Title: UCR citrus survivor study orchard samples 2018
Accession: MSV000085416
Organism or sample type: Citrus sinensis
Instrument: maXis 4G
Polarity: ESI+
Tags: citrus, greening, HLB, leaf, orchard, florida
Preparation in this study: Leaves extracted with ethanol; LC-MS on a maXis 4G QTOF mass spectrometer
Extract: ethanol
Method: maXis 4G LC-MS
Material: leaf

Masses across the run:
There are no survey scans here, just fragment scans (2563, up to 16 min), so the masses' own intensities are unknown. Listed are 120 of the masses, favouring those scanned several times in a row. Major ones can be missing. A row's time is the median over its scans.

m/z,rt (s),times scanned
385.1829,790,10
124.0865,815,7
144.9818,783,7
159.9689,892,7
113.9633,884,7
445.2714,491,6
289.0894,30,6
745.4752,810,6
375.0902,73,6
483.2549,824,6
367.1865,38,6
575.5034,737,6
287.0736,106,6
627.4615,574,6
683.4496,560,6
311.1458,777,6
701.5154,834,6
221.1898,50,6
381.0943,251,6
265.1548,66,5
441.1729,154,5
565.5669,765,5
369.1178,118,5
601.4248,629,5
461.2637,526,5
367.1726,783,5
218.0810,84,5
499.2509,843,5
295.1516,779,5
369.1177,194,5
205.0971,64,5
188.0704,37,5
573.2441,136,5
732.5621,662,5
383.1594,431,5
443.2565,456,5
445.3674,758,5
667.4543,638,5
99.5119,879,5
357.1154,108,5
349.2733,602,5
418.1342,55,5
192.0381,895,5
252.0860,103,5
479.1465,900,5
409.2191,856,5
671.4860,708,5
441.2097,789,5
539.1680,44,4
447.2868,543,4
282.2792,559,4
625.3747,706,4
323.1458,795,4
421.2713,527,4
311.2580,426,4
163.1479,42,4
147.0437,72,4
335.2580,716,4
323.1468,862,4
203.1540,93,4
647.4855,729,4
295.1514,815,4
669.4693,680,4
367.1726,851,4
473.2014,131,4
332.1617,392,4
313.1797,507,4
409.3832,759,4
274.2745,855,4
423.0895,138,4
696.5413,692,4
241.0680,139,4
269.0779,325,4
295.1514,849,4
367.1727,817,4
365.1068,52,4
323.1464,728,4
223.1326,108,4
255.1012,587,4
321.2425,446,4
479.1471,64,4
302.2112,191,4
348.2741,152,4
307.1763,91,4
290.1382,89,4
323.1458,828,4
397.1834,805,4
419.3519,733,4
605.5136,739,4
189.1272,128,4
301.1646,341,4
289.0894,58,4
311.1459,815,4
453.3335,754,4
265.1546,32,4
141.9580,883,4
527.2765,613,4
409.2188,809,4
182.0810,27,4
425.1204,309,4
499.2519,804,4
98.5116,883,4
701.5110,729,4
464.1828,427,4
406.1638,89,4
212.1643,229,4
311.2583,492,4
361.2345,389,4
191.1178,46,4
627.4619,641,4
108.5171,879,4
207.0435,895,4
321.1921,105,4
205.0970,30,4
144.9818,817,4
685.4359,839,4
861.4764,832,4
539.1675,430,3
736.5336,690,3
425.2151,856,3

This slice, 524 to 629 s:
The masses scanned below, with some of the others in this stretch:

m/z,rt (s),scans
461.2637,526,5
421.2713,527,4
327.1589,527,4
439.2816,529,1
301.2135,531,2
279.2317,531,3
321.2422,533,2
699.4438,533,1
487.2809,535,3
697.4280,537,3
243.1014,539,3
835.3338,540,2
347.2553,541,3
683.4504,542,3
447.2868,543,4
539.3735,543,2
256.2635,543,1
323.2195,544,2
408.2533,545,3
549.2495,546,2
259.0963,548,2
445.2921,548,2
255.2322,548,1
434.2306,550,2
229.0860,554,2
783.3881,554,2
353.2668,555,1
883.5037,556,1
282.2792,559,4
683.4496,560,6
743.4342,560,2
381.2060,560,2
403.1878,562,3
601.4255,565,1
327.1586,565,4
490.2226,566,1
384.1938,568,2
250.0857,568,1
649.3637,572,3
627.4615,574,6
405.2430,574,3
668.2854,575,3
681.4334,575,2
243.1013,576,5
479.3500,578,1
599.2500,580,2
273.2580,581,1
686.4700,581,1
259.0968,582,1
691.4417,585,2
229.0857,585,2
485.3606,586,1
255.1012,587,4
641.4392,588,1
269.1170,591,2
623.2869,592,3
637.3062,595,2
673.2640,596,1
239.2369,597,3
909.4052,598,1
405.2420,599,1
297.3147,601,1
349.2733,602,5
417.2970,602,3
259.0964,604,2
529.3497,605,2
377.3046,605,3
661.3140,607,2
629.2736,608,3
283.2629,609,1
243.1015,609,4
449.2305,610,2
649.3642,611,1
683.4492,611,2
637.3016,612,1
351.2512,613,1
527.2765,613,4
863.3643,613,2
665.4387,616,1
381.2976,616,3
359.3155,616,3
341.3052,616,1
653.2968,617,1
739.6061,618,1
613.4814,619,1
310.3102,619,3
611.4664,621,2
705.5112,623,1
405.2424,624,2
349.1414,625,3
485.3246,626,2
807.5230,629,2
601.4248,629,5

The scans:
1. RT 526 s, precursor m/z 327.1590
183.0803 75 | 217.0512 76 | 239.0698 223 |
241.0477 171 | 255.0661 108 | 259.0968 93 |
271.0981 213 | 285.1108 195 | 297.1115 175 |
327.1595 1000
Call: C20H23O4+; most likely C20H22O4 as [M+H]+. No structure assigned. (p = 0.97).
Fragment ions:
- 327.1595: precursor
- 297.1115: C18H17O4+
- 285.1108: C17H17O4+
- 259.0968: C15H15O4+
- 241.0477: C14H9O4+
- 239.0698: C15H11O3+
- 183.0803: C13H11O+
Structure candidates for C20H22O4 [M+H]+, most likely first:
- Dentatin, C=CC(C)(C)c1c2c(c(OC)c3ccc(=O)oc13)C=CC(C)(C)O2: 0.29
- C=CC(C)(C)c1c(OC)c2c(c3ccc(=O)oc13)OC(C)(C)C=C2: 0.17
- other: 0.54

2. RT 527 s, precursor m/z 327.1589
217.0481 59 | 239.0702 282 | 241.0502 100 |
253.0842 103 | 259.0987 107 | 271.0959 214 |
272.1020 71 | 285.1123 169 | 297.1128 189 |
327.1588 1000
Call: C20H23O4+; most likely C20H22O4 as [M+H]+. No structure assigned. (p = 0.98).
Fragment ions:
- 327.1588: precursor
- 285.1123: C17H17O4+
- 271.0959: C16H15O4+
- 253.0842: C16H13O3+
- 239.0702: C15H11O3+
- 217.0481: C12H9O4+
Structure candidates for C20H22O4 [M+H]+, most likely first:
- Dentatin, C=CC(C)(C)c1c2c(c(OC)c3ccc(=O)oc13)C=CC(C)(C)O2: 0.29
- C=CC(C)(C)c1c(OC)c2c(c3ccc(=O)oc13)OC(C)(C)C=C2: 0.17
- other: 0.54

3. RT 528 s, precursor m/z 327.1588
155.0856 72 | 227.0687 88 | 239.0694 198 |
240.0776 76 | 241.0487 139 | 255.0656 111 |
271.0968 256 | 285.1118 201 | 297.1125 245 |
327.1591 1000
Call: Composition C20H23O4+; not identified further. (p = 1.00).
Fragment ions:
- 327.1591: precursor
- 297.1125: C18H17O4+
- 285.1118: C17H17O4+
- 271.0968: C16H15O4+
- 241.0487: C14H9O4+
- 240.0776: C15H12O3+•
- 239.0694: C15H11O3+
- 227.0687: C14H11O3+
- 155.0856: C12H11+

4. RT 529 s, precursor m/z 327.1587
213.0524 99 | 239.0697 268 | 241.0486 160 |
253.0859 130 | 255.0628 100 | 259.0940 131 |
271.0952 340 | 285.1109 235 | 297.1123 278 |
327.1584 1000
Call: C20H23O4+; most likely C20H22O4 as [M+H]+. No structure assigned. (p = 0.98).
Fragment ions:
- 327.1584: precursor
- 297.1123: C18H17O4+
- 285.1109: C17H17O4+
- 271.0952: C16H15O4+
- 253.0859: C16H13O3+
- 241.0486: C14H9O4+
- 239.0697: C15H11O3+
Structure candidates for C20H22O4 [M+H]+, most likely first:
- Dentatin, C=CC(C)(C)c1c2c(c(OC)c3ccc(=O)oc13)C=CC(C)(C)O2: 0.29
- C=CC(C)(C)c1c(OC)c2c(c3ccc(=O)oc13)OC(C)(C)C=C2: 0.17
- other: 0.54

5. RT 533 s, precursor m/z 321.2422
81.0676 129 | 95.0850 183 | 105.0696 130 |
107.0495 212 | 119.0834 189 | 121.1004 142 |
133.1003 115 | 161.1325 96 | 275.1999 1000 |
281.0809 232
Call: Composition C20H33O3+; not identified further. (p = 1.00).
Fragment ions:
- 275.1999: C18H27O2+
- 161.1325: C12H17+
- 133.1003: C10H13+
- 121.1004: C9H13+
- 107.0495: C7H7O+
- 105.0696: C8H9+
- 95.0850: C7H11+

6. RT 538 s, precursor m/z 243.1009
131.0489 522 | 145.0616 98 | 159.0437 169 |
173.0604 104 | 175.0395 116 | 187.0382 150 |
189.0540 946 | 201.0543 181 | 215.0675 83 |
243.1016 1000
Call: Composition C15H15O3+; not identified further. (p = 1.00). Likely class: Coumarins and derivatives.
Fragment ions:
- 243.1016: precursor
- 201.0543: C12H9O3+
- 189.0540: C11H9O3+
- 187.0382: C11H7O3+
- 159.0437: C10H7O2+
- 131.0489: C9H7O+

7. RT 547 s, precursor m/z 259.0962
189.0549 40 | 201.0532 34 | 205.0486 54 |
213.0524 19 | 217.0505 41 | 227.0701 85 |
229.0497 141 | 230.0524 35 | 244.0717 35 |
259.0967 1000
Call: Composition C15H15O4+; not identified further. (p = 1.00). Likely class: Coumarins and derivatives.
Fragment ions:
- 259.0967: precursor
- 244.0717: C14H12O4+•
- 229.0497: C13H9O4+
- 227.0701: C14H11O3+
- 205.0486: C11H9O4+
- 201.0532: C12H9O3+
- 189.0549: C11H9O3+

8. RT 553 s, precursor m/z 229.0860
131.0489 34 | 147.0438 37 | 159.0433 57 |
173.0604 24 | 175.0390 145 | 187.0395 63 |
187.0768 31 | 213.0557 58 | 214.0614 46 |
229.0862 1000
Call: C14H13O3+; most likely C14H12O3 as [M+H]+. No structure assigned. (p = 0.97). Likely class: Coumarins and derivatives.
Fragment ions:
- 229.0862: precursor
- 214.0614: C13H10O3+•
- 175.0390: C10H7O3+
- 159.0433: C10H7O2+
- 147.0438: C9H7O2+
- 131.0489: C9H7O+
Structure candidates for C14H12O3 [M+H]+, most likely first:
- Seselin, CC1(C)C=Cc2c(ccc3ccc(=O)oc23)O1: 0.19
- Xanthyletin, CC1(C)C=Cc2cc3ccc(=O)oc3cc2O1: 0.11
- other: 0.70

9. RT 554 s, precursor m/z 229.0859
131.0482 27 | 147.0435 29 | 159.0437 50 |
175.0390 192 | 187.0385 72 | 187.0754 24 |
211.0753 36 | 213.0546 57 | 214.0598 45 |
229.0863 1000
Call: C14H13O3+; most likely C14H12O3 as [M+H]+. No structure assigned. (p = 0.97). Likely class: Coumarins and derivatives.
Fragment ions:
- 229.0863: precursor
- 213.0546: C13H9O3+
- 211.0753: C14H11O2+
- 187.0754: C12H11O2+
- 187.0385: C11H7O3+
- 175.0390: C10H7O3+
- 159.0437: C10H7O2+
- 147.0435: C9H7O2+
- 131.0482: C9H7O+
Structure candidates for C14H12O3 [M+H]+, most likely first:
- Seselin, CC1(C)C=Cc2c(ccc3ccc(=O)oc23)O1: 0.19
- Xanthyletin, CC1(C)C=Cc2cc3ccc(=O)oc3cc2O1: 0.11
- other: 0.70

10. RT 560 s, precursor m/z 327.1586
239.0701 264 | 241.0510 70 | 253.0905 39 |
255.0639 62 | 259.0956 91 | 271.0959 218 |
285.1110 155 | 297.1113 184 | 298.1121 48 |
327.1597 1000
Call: C20H23O4+; most likely C20H22O4 as [M+H]+. No structure assigned. (p = 0.98).
Fragment ions:
- 327.1597: precursor
- 297.1113: C18H17O4+
- 285.1110: C17H17O4+
- 271.0959: C16H15O4+
- 259.0956: C15H15O4+
- 255.0639: C15H11O4+
- 239.0701: C15H11O3+
Structure candidates for C20H22O4 [M+H]+, most likely first:
- Dentatin, C=CC(C)(C)c1c2c(c(OC)c3ccc(=O)oc13)C=CC(C)(C)O2: 0.29
- C=CC(C)(C)c1c(OC)c2c(c3ccc(=O)oc13)OC(C)(C)C=C2: 0.17
- other: 0.54

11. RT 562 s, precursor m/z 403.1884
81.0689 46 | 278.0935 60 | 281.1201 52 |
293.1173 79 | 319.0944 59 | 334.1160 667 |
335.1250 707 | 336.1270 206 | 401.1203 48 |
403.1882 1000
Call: C24H28NaO4+; most likely C24H28O4 as [M+Na]+. No structure assigned. (p = 0.92).
Fragment ions:
- 403.1882: precursor
- 335.1250: C19H20NaO4+
- 334.1160: C19H19NaO4+•
- 319.0944: C18H16NaO4+
- 293.1173: C19H17O3+
- 81.0689: C6H9+
Structure candidates for C24H28O4 [M+Na]+, most likely first:
- Ponfolin, C=CC(C)(C)Oc1c2c(c(C(C)(C)C=C)c3oc(=O)ccc13)OC(C)(C)C=C2: 0.25
- Clausarin, C=CC(C)(C)c1cc2c(O)c3c(c(C(C)(C)C=C)c2oc1=O)OC(C)(C)C=C3: 0.04
- other: 0.71

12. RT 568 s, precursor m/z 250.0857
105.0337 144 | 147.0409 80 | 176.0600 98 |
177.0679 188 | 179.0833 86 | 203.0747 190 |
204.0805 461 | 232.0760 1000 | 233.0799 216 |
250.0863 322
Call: Tentative composition C16H12NO2+. This spectrum alone may not be enough to confirm it. (p = 0.76).
Fragment ions:
- 250.0863: precursor
- 232.0760: C16H10NO+
- 204.0805: C15H10N+
- 105.0337: C7H5O+

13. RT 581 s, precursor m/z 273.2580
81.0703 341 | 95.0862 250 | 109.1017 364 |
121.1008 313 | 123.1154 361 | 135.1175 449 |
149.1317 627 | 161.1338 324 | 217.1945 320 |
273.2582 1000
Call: Composition C20H33+; not identified further. (p = 0.99).
Fragment ions:
- 273.2582: precursor
- 217.1945: C16H25+
- 149.1317: C11H17+
- 123.1154: C9H15+
- 121.1008: C9H13+
- 109.1017: C8H13+
- 95.0862: C7H11+
- 81.0703: C6H9+

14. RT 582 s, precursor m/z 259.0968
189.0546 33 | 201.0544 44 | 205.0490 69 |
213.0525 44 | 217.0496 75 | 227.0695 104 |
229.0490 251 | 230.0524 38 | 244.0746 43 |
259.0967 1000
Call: C15H15O4+; most likely C15H14O4 as [M+H]+. No structure assigned. (p = 0.90). Likely class: Coumarins and derivatives.
Fragment ions:
- 259.0967: precursor
- 229.0490: C13H9O4+
- 227.0695: C14H11O3+
- 217.0496: C12H9O4+
- 205.0490: C11H9O4+
- 201.0544: C12H9O3+
- 189.0546: C11H9O3+
Structure candidates for C15H14O4 [M+H]+, most likely first:
- Xanthoxyletin, COc1c2c(cc3oc(=O)ccc13)OC(C)(C)C=C2: 0.24
- 5-Methoxyseselin, COc1cc2c(c3oc(=O)ccc13)C=CC(C)(C)O2: 0.07
- other: 0.69

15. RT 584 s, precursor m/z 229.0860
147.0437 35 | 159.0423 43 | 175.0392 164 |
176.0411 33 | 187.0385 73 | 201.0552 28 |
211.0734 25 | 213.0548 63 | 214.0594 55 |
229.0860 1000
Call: C14H13O3+; most likely C14H12O3 as [M+H]+. No structure assigned. (p = 0.97). Likely class: Coumarins and derivatives.
Fragment ions:
- 229.0860: precursor
- 213.0548: C13H9O3+
- 187.0385: C11H7O3+
- 175.0392: C10H7O3+
- 147.0437: C9H7O2+
Structure candidates for C14H12O3 [M+H]+, most likely first:
- Seselin, CC1(C)C=Cc2c(ccc3ccc(=O)oc23)O1: 0.19
- Xanthyletin, CC1(C)C=Cc2cc3ccc(=O)oc3cc2O1: 0.11
- other: 0.70

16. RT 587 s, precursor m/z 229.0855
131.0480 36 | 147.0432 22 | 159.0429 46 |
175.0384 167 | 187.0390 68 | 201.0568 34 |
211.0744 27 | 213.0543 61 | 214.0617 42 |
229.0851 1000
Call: C14H13O3+; most likely C14H12O3 as [M+H]+. No structure assigned. (p = 0.98). Likely class: Coumarins and derivatives.
Fragment ions:
- 229.0851: precursor
- 214.0617: C13H10O3+•
- 213.0543: C13H9O3+
- 211.0744: C14H11O2+
- 187.0390: C11H7O3+
- 175.0384: C10H7O3+
- 159.0429: C10H7O2+
- 147.0432: C9H7O2+
- 131.0480: C9H7O+
Structure candidates for C14H12O3 [M+H]+, most likely first:
- Seselin, CC1(C)C=Cc2c(ccc3ccc(=O)oc23)O1: 0.19
- Xanthyletin, CC1(C)C=Cc2cc3ccc(=O)oc3cc2O1: 0.11
- other: 0.70

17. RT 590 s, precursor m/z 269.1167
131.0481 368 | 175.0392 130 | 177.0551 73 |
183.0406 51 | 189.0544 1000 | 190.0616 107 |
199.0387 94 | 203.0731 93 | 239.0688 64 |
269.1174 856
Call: Composition C17H17O3+; not identified further. (p = 0.98). Likely class: Coumarins and derivatives.
Fragment ions:
- 269.1174: precursor
- 239.0688: C15H11O3+
- 199.0387: C12H7O3+
- 190.0616: C11H10O3+•
- 189.0544: C11H9O3+
- 175.0392: C10H7O3+
- 131.0481: C9H7O+

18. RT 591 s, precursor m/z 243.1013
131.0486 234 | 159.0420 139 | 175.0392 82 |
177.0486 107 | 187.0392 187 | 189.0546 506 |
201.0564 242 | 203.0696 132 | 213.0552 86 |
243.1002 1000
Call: Composition C15H15O3+; not identified further. (p = 1.00). Likely class: Coumarins and derivatives.
Fragment ions:
- 243.1002: precursor
- 203.0696: C12H11O3+
- 189.0546: C11H9O3+
- 187.0392: C11H7O3+
- 175.0392: C10H7O3+
- 131.0486: C9H7O+

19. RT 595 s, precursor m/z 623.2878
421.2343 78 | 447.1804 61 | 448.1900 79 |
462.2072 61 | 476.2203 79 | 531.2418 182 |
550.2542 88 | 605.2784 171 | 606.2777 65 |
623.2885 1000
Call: Formula only (level 4): C34H35FN8O3, [M+H]+.
Fragment ions:
- 623.2885: precursor
- 605.2784: C34H34FN8O2+
- 550.2542: C31H32N7O3+
- 531.2418: C31H28FN8+
- 462.2072: C29H25FN5+

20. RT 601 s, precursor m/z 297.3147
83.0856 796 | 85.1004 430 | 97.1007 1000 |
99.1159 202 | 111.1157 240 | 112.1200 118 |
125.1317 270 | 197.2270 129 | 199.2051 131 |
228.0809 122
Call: Composition C20H41O+; not identified further. (p = 0.98).
Fragment ions:
- 199.2051: C13H27O+
- 125.1317: C9H17+
- 111.1157: C8H15+
- 99.1159: C7H15+
- 97.1007: C7H13+
- 85.1004: C6H13+
- 83.0856: C6H11+

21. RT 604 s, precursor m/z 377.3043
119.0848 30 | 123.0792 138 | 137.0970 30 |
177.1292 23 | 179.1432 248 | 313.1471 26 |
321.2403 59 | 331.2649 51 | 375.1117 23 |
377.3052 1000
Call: Composition C24H41O3+; not identified further. (p = 0.91).
Fragment ions:
- 377.3052: precursor
- 321.2403: C20H33O3+
- 179.1432: C12H19O+
- 123.0792: C8H11O+
- 119.0848: C9H11+

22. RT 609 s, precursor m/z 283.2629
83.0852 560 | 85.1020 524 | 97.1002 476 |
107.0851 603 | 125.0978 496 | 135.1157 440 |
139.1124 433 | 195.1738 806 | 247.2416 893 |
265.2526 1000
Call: Composition C18H35O2+; not identified further. (p = 1.00).
Fragment ions:
- 265.2526: C18H33O+
- 247.2416: C18H31+
- 195.1738: C13H23O+
- 135.1157: C10H15+
- 107.0851: C8H11+
- 97.1002: C7H13+
- 83.0852: C6H11+

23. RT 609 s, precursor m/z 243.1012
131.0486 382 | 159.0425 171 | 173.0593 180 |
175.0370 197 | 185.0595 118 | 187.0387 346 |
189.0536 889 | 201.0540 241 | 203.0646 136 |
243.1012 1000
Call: Composition C15H15O3+; not identified further. A better scan would help confirm this. (p = 0.97).
Fragment ions:
- 243.1012: precursor
- 201.0540: C12H9O3+
- 189.0536: C11H9O3+
- 187.0387: C11H7O3+
- 185.0595: C12H9O2+
- 173.0593: C11H9O2+
- 159.0425: C10H7O2+
- 131.0486: C9H7O+

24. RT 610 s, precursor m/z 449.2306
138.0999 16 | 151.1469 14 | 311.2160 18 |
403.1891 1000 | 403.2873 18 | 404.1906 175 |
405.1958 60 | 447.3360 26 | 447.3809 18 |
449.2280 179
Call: Tentative composition C26H34NaO5+. This ion alone may not settle the call.

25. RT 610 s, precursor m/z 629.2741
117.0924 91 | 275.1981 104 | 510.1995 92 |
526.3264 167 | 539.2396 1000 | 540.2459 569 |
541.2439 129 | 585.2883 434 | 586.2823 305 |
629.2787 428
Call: Tentative composition C36H38N4NaO5+. A better scan would help confirm this. (p = 0.75)

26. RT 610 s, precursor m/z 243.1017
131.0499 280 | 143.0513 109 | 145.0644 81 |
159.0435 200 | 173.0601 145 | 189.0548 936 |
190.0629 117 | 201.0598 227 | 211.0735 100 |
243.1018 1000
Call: Composition C15H15O3+; not identified further. (p = 0.96). Likely class: Coumarins and derivatives. A better scan would help confirm this.
Fragment ions:
- 243.1018: precursor
- 211.0735: C14H11O2+
- 189.0548: C11H9O3+
- 159.0435: C10H7O2+
- 145.0644: C10H9O+
Structure candidates, most likely first:
- Auraptenol, C=C(C)C(O)Cc1c(OC)ccc2ccc(=O)oc12 as [M+H-H2O]+: 0.09
- Meranzin, COc1ccc2ccc(=O)oc2c1CC(O)C(C)(C)O as [M+H-2H2O]+: 0.04
- other: 0.87

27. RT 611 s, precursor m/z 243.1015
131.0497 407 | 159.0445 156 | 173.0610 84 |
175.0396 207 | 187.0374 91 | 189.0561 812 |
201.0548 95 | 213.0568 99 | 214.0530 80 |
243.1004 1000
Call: Composition C15H15O3+; not identified further. A better scan would help confirm this.

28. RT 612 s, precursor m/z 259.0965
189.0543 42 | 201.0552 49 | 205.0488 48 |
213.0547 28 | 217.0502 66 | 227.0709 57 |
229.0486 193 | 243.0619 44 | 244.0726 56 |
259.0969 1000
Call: Tentative composition C15H15O4+. May be an in-source fragment. (p = 0.85).
Fragment ions:
- 259.0969: precursor
- 244.0726: C14H12O4+•
- 229.0486: C13H9O4+
- 213.0547: C13H9O3+
- 205.0488: C11H9O4+
- 189.0543: C11H9O3+

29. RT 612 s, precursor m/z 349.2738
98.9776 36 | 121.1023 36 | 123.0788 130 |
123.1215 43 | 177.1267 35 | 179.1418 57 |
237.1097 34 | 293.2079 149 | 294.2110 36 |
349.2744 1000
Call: Tentative composition C22H37O3+.

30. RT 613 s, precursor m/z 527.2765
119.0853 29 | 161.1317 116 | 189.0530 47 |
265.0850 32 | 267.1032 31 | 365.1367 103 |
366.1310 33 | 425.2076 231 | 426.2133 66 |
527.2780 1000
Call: By mass alone: 161.1317 C12H17+, 119.0853 C9H11+.

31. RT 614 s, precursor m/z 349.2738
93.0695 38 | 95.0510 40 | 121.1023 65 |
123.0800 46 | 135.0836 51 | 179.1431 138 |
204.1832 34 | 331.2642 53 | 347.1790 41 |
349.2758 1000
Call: By mass alone: 123.0800 C8H11O+, 93.0695 C7H9+.

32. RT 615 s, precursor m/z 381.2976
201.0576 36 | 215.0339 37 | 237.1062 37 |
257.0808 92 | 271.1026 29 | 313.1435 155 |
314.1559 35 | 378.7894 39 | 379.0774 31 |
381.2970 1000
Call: Composition C21H42NaO4+; not identified further. This ion alone may not settle the call.

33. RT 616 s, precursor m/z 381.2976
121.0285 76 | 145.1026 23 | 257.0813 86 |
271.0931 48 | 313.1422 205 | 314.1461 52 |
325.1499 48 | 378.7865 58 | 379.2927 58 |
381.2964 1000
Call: Composition C21H42NaO4+; not identified further. This ion alone may not settle the call.

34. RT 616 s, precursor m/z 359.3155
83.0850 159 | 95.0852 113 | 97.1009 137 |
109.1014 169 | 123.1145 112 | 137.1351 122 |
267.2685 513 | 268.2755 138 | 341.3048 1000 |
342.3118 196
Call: Likely the lipid MG 18:0 (C21H42O4, [M+H]+). (p = 0.76).
Fragment ions:
- 341.3048: C21H41O3+
- 267.2685: C18H35O+
- 109.1014: C8H13+
- 97.1009: C7H13+
- 95.0852: C7H11+
- 83.0850: C6H11+

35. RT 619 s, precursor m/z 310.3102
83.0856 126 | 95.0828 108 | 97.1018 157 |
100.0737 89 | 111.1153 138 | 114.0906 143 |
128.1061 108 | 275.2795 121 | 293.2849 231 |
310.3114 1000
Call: By mass alone: 83.0856 C6H11+.

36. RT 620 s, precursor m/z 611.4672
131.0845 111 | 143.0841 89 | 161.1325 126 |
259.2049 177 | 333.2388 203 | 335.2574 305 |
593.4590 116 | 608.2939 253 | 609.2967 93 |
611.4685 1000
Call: By mass alone: 161.1325 C12H17+, 131.0845 C10H11+.

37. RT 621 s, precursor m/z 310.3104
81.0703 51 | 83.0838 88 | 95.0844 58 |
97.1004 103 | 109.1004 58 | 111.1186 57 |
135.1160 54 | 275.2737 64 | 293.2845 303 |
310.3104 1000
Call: Composition C20H40NO+; not identified further.

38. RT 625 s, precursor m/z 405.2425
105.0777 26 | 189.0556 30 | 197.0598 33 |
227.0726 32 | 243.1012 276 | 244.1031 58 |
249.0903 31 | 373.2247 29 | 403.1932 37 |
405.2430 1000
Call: No annotation.

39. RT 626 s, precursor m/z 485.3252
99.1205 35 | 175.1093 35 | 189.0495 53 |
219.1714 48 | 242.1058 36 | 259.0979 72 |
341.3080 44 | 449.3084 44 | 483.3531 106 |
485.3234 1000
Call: Unassigned.

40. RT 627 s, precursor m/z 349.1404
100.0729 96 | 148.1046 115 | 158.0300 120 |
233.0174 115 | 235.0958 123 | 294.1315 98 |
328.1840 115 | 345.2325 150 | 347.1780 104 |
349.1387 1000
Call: Tentative composition C20H22NaO4+. A better scan would help confirm this.

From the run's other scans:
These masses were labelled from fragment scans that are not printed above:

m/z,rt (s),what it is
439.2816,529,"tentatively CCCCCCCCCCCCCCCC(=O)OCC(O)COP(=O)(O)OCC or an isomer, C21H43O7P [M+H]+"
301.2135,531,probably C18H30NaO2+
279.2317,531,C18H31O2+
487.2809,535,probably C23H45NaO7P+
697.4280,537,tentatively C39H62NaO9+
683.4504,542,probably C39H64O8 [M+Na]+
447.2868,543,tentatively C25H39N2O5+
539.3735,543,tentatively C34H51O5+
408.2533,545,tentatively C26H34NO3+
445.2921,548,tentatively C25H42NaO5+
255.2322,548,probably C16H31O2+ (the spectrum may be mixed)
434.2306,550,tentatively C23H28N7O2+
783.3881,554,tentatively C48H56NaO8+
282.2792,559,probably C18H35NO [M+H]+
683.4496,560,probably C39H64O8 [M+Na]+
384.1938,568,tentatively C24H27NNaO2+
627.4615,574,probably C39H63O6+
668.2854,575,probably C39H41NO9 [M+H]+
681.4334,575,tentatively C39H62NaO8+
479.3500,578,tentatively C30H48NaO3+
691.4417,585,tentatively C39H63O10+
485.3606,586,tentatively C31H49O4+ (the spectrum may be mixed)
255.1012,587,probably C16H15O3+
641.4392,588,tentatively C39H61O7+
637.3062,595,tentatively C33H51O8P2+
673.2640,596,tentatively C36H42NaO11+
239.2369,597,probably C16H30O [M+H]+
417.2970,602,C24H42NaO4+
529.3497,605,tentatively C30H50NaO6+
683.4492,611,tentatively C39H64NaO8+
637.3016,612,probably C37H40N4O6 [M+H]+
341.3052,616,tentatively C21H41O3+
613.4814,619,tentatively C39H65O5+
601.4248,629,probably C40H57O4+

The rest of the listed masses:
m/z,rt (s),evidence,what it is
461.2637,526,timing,probably [M+Na]+ of the molecule that gives 439.2816 (tentatively CCCCCCCCCCCCCCCC(=O)OCC(O)COP(=O)(O)OCC or an isomer)
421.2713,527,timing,probably [M+H-H2O]+ of the molecule that gives 439.2816 (tentatively CCCCCCCCCCCCCCCC(=O)OCC(O)COP(=O)(O)OCC or an isomer)
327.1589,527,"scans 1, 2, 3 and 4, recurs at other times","probably C20H22O4 [M+H]+ (perhaps background, or a peak's tail)"
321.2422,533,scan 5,C20H33O3+
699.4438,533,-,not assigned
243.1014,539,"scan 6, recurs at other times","C15H15O3+ (perhaps background, or a peak's tail)"
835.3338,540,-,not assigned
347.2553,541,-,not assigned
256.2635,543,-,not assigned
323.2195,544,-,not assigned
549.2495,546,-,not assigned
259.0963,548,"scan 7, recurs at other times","C15H15O4+ (perhaps background, or a peak's tail)"
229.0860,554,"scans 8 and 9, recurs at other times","probably C14H12O3 [M+H]+ (perhaps background, or a peak's tail)"
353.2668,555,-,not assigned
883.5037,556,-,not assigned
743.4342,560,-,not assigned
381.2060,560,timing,probably [M+H]+ of the molecule that gives 403.1878 (C24H28O4)
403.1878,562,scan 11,probably C24H28O4 [M+Na]+
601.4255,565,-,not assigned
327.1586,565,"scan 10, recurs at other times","probably C20H22O4 [M+H]+ (perhaps background, or a peak's tail)"
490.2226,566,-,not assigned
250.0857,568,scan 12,tentatively C16H12NO2+
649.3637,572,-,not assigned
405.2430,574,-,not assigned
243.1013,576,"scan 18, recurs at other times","C15H15O3+ (perhaps background, or a peak's tail)"
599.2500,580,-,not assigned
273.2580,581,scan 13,C20H33+
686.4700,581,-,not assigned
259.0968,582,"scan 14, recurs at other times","probably C15H14O4 [M+H]+ (perhaps background, or a peak's tail)"
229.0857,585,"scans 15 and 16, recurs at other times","probably C14H12O3 [M+H]+ (perhaps background, or a peak's tail)"
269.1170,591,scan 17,C17H17O3+
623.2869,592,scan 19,probably C34H35FN8O3 [M+H]+
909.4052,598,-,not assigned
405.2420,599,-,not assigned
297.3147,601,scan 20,C20H41O+
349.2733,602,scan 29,tentatively C22H37O3+
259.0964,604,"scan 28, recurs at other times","tentatively C15H15O4+ (perhaps background, or a peak's tail)"
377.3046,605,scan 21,C24H41O3+
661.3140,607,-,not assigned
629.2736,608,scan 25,tentatively C36H38N4NaO5+
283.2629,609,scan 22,C18H35O2+
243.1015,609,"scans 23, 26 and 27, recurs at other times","probably C15H15O3+ (perhaps background, or a peak's tail)"
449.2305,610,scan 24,tentatively C26H34NaO5+
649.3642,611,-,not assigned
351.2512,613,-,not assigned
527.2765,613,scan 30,not assigned
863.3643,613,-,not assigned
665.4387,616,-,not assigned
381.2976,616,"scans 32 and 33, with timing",probably [M+Na]+ of the molecule that gives 359.3155 (likely MG 18:0)
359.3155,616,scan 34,"likely MG 18:0, C21H42O4 [M+H]+"
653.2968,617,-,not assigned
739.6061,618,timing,probably [2M+Na]+ of the molecule that gives 359.3155 (likely MG 18:0)
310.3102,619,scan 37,probably C20H40NO+
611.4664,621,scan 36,not assigned
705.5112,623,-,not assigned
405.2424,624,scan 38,not assigned
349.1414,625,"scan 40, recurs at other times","tentatively C20H22NaO4+ (perhaps background, or a peak's tail)"
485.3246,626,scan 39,not assigned
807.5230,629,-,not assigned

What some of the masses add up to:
- At 529 s, 3 masses probably come from one molecule, tentatively CCCCCCCCCCCCCCCC(=O)OCC(O)COP(=O)(O)OCC or an isomer (C21H43O7P): 439.2816 [M+H]+, 461.2637 [M+Na]+ and 421.2713 [M+H-H2O]+.
- At 562 s, 2 masses probably come from one molecule, C24H28O4: 403.1878 [M+Na]+ and 381.2060 [M+H]+.
- At 616 s, 3 masses probably come from one molecule, likely MG 18:0 (C21H42O4): 359.3155 [M+H]+, 381.2976 [M+Na]+ and 739.6061 [2M+Na]+.